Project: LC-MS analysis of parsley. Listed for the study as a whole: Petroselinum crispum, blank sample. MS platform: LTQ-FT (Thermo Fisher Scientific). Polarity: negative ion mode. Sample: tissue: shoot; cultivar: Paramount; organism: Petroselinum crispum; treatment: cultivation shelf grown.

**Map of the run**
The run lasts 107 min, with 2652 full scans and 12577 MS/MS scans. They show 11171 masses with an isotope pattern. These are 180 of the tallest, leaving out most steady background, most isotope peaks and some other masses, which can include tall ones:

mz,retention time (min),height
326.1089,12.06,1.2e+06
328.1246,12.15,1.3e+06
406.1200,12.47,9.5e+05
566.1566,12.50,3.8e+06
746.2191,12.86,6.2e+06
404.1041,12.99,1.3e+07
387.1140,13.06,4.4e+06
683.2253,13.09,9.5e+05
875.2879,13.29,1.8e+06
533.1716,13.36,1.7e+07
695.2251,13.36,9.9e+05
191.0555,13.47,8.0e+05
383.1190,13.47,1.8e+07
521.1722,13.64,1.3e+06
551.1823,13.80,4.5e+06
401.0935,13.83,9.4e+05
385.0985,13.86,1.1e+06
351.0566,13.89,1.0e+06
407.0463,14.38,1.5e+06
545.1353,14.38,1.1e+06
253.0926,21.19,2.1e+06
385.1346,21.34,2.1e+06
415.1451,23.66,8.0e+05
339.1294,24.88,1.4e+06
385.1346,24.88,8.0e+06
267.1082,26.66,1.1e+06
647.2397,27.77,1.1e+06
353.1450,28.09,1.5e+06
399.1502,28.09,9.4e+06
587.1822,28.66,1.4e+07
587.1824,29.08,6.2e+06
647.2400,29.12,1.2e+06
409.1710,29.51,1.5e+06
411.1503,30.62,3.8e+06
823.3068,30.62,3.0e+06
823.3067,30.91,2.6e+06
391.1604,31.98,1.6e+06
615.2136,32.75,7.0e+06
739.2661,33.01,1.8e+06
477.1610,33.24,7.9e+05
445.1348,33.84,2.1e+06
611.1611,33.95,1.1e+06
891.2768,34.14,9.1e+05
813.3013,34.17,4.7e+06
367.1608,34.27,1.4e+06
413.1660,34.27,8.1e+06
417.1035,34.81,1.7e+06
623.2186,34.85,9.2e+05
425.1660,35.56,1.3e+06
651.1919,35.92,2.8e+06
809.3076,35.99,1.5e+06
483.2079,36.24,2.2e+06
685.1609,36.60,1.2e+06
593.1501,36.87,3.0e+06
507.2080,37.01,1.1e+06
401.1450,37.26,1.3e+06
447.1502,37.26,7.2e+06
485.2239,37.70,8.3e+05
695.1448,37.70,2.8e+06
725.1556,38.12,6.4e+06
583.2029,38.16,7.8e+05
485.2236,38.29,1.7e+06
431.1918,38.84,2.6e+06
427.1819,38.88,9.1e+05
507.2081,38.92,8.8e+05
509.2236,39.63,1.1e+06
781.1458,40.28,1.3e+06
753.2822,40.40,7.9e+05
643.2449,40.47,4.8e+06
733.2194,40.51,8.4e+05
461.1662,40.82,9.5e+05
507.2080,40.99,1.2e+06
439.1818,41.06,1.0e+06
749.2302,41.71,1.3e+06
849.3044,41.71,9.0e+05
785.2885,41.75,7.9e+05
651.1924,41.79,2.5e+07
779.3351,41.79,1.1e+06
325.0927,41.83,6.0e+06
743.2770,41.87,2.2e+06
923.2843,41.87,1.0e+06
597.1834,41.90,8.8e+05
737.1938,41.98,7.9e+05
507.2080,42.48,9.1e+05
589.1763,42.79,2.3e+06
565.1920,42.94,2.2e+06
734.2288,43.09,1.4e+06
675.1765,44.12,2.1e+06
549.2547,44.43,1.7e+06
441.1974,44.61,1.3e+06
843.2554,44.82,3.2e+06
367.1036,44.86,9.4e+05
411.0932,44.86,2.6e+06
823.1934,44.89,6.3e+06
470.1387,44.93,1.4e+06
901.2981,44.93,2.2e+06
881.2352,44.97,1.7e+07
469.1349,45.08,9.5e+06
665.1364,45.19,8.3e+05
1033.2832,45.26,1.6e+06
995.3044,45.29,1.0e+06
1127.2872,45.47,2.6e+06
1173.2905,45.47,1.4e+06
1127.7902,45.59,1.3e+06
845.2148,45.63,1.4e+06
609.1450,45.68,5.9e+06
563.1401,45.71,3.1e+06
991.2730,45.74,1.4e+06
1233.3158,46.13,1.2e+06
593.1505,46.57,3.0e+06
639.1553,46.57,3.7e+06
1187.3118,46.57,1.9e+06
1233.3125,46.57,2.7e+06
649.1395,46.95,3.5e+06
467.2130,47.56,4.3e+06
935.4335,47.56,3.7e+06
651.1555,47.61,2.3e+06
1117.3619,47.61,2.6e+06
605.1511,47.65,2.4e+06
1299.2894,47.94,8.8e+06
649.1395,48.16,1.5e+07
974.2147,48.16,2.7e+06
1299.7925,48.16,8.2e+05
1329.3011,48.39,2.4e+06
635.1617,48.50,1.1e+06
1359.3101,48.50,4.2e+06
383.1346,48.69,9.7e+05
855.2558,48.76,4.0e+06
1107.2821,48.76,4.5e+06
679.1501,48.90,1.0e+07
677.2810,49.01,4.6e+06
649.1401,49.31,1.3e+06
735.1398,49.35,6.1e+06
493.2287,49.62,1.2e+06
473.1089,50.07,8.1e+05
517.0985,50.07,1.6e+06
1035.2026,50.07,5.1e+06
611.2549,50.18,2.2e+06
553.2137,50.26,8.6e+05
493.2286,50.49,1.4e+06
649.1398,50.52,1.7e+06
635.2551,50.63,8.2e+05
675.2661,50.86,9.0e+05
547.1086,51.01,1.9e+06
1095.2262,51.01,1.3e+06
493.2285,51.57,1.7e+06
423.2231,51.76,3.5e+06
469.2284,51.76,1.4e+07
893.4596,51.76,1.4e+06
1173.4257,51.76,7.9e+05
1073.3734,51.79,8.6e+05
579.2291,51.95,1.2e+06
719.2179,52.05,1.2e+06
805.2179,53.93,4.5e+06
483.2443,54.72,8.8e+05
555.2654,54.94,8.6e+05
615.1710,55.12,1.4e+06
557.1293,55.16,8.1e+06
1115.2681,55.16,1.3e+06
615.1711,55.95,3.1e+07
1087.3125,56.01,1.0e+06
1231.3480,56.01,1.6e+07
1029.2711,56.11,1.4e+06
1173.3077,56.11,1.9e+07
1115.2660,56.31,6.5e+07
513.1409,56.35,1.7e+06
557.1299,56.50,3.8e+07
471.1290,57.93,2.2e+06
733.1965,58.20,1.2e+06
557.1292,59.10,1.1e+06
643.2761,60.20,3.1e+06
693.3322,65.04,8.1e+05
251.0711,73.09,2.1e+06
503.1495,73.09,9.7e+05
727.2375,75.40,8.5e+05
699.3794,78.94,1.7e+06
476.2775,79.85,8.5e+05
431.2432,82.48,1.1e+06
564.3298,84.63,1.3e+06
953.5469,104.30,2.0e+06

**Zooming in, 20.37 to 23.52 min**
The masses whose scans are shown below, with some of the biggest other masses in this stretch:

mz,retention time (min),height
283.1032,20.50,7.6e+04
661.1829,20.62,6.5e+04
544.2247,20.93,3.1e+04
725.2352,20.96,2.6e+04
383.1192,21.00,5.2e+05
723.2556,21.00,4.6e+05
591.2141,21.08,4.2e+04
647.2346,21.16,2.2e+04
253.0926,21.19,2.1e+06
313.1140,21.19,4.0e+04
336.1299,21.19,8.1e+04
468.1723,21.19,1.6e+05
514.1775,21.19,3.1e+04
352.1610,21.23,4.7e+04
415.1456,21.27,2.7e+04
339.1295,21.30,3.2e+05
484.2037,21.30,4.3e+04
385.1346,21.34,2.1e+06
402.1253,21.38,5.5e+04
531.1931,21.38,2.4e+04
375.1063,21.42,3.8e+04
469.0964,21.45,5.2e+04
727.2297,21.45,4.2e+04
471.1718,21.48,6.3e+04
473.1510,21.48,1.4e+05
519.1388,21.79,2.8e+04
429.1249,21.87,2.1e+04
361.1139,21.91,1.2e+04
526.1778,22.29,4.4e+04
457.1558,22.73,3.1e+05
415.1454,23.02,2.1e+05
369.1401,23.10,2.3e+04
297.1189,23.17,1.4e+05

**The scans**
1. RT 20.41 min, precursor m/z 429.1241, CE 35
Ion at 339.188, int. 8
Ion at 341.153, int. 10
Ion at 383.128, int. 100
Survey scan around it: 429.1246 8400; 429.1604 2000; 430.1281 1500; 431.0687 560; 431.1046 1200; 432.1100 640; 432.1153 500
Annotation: Formula candidates: C19H27O7P2- 0.56. The first would be C19H28O7P2 as [M-H]-.

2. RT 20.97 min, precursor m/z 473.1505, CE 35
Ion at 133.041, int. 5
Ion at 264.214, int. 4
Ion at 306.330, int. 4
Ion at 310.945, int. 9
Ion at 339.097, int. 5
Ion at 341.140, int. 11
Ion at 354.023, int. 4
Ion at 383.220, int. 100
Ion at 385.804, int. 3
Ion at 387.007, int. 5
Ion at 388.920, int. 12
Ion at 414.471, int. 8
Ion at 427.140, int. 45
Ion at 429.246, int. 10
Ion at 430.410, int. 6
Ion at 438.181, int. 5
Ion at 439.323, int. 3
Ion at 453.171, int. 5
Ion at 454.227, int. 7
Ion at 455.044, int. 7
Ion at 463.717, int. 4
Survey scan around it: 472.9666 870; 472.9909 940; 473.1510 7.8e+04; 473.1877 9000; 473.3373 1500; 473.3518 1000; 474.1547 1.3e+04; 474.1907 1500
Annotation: Ion formula probably C17H29O15-. Much of the strong signal is not assigned to this ion.

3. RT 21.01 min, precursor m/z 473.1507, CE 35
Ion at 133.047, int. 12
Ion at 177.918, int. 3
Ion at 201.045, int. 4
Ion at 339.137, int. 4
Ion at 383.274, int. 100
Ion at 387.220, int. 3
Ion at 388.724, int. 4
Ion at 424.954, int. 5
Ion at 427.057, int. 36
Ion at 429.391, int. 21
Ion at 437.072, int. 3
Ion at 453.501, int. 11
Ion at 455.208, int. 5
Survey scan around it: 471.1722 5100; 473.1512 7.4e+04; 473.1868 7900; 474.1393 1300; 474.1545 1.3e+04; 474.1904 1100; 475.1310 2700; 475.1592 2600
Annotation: Ion formula probably C17H29O15-. Much of the strong signal is not assigned to this ion.

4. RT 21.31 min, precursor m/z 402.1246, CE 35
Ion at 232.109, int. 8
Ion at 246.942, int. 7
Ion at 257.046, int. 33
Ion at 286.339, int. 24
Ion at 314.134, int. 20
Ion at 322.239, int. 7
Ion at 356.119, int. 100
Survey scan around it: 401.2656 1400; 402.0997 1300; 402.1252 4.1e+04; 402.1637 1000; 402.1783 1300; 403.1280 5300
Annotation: Losses from the precursor: CH2O2 to 356.119.

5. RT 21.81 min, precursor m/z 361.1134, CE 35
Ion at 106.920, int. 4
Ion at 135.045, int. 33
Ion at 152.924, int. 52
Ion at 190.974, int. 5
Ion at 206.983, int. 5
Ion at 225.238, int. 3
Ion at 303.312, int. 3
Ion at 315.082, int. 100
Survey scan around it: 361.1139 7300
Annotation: Ion formula probably C15H21O10-. A better scan would help confirm this. Much of the strong signal is not assigned to this ion.

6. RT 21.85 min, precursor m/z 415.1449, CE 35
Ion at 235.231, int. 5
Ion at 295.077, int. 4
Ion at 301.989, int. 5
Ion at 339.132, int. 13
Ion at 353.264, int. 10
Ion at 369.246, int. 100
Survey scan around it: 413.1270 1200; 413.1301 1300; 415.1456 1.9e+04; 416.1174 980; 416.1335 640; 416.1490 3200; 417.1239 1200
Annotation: Ion formula probably C15H27O13-. Much of the strong signal is not assigned to this ion.

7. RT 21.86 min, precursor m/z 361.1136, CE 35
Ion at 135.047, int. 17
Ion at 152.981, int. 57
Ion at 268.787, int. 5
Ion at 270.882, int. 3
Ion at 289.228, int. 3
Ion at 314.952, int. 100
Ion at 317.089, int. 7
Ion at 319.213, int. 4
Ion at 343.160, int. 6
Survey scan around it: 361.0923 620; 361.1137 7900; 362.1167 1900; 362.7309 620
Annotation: Ion formula probably C15H21O10-. A better scan would help confirm this. Much of the strong signal is not assigned to this ion.

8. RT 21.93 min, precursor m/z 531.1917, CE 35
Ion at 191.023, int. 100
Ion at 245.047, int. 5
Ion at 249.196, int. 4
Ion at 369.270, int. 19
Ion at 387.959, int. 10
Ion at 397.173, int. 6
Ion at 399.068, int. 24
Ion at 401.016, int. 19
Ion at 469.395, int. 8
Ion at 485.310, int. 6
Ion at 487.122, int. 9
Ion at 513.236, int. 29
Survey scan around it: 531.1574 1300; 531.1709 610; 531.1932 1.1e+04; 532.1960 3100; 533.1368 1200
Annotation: Formula candidates: C33H27N2O5- 0.12.

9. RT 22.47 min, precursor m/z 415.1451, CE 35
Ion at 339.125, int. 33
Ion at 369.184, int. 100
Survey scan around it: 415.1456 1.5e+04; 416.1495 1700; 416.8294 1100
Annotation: Ion formula probably C15H27O13-. Much of the strong signal is not assigned to this ion.

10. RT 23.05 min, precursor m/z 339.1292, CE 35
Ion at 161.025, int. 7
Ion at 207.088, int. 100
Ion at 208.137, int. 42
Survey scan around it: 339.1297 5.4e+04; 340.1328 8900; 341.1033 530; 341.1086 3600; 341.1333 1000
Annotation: Ion formula probably C13H23O10-. A better scan would help confirm this. (p = 0.69).
Peak assignments:
  207.088 C8H15O6-
  161.025 C9H5O3-

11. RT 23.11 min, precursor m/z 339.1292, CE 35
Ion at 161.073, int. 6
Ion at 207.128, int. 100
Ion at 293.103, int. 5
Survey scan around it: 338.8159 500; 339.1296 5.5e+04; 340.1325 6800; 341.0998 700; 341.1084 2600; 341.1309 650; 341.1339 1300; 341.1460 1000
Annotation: Ion formula probably C13H23O10-. A better scan would help confirm this. Much of the strong signal is not assigned to this ion.

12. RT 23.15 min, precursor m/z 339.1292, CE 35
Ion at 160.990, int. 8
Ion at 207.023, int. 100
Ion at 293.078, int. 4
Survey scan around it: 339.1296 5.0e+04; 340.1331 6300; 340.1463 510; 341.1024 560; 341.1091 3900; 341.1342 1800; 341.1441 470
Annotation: Ion formula probably C13H23O10-. A better scan would help confirm this. Much of the strong signal is not assigned to this ion.

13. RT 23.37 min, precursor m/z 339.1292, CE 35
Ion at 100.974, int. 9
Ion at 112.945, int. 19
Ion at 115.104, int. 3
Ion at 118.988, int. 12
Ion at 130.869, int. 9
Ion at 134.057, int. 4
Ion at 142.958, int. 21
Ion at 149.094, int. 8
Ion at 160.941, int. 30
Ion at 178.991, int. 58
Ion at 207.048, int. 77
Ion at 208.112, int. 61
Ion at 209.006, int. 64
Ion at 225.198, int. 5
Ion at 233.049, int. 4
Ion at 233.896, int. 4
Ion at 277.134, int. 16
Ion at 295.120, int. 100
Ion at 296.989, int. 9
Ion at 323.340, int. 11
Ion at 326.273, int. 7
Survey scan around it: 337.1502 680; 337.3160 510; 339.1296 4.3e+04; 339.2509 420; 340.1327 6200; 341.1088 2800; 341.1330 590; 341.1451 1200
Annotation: Ion formula probably C13H23O10-. A better scan would help confirm this. Much of the strong signal is not assigned to this ion.

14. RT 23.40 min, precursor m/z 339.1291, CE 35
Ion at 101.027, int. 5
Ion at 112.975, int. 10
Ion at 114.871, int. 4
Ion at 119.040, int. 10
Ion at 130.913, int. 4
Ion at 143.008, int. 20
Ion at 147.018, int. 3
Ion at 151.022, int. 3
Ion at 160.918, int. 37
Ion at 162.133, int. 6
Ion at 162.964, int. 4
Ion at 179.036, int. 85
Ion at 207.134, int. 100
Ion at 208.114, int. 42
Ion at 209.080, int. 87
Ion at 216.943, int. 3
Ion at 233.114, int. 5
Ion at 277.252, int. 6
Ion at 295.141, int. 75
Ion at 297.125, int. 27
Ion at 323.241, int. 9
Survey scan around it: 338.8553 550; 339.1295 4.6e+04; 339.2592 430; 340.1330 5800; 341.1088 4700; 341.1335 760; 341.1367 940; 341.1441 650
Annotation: Ion formula probably C13H23O10-. A better scan would help confirm this.

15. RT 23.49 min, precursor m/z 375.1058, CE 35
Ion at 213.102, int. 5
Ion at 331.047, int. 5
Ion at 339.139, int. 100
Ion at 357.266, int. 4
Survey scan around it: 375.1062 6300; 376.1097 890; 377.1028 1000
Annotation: Ion formula probably C13H24ClO10-. Another ion of the same compound would help confirm this. Much of the strong signal is not assigned to this ion.

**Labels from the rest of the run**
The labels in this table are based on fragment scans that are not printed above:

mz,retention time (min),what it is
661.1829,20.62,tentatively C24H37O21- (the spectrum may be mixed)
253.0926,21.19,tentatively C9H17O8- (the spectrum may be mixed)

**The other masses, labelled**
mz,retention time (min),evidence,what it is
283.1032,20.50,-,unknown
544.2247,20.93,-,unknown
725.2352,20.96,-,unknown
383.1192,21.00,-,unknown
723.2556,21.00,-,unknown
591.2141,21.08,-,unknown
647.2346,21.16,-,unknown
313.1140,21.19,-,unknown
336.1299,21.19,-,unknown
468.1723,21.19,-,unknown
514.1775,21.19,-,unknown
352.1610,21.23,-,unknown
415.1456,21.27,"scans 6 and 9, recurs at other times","tentatively C15H27O13- (the spectrum may be mixed) (perhaps background, or a peak's tail)"
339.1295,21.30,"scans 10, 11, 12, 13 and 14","tentatively C13H23O10-, which with 385.1346 and 402.1253 fits [M-H]- of C13H24O10"
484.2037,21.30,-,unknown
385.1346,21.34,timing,probably [M+HCOO]- of the molecule that gives 339.1295 (tentatively C13H24O10)
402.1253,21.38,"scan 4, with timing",probably [M+NO3]- of the molecule that gives 339.1295 (tentatively C13H24O10)
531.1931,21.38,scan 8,unknown
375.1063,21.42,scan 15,tentatively C13H24ClO10- (the spectrum may be mixed)
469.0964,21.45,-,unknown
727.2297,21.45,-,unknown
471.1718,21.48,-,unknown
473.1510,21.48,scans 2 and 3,tentatively C17H29O15- (the spectrum may be mixed)
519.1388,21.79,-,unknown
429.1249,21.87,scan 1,unknown
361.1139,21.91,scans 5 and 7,tentatively C15H21O10- (the spectrum may be mixed)
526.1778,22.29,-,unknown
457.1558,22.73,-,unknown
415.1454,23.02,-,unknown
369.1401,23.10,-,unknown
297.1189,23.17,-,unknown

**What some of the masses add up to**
- At 21.30 min, 3 masses probably come from one molecule, C13H24O10: 339.1295 [M-H]-, 385.1346 [M+HCOO]- and 402.1253 [M+NO3]-.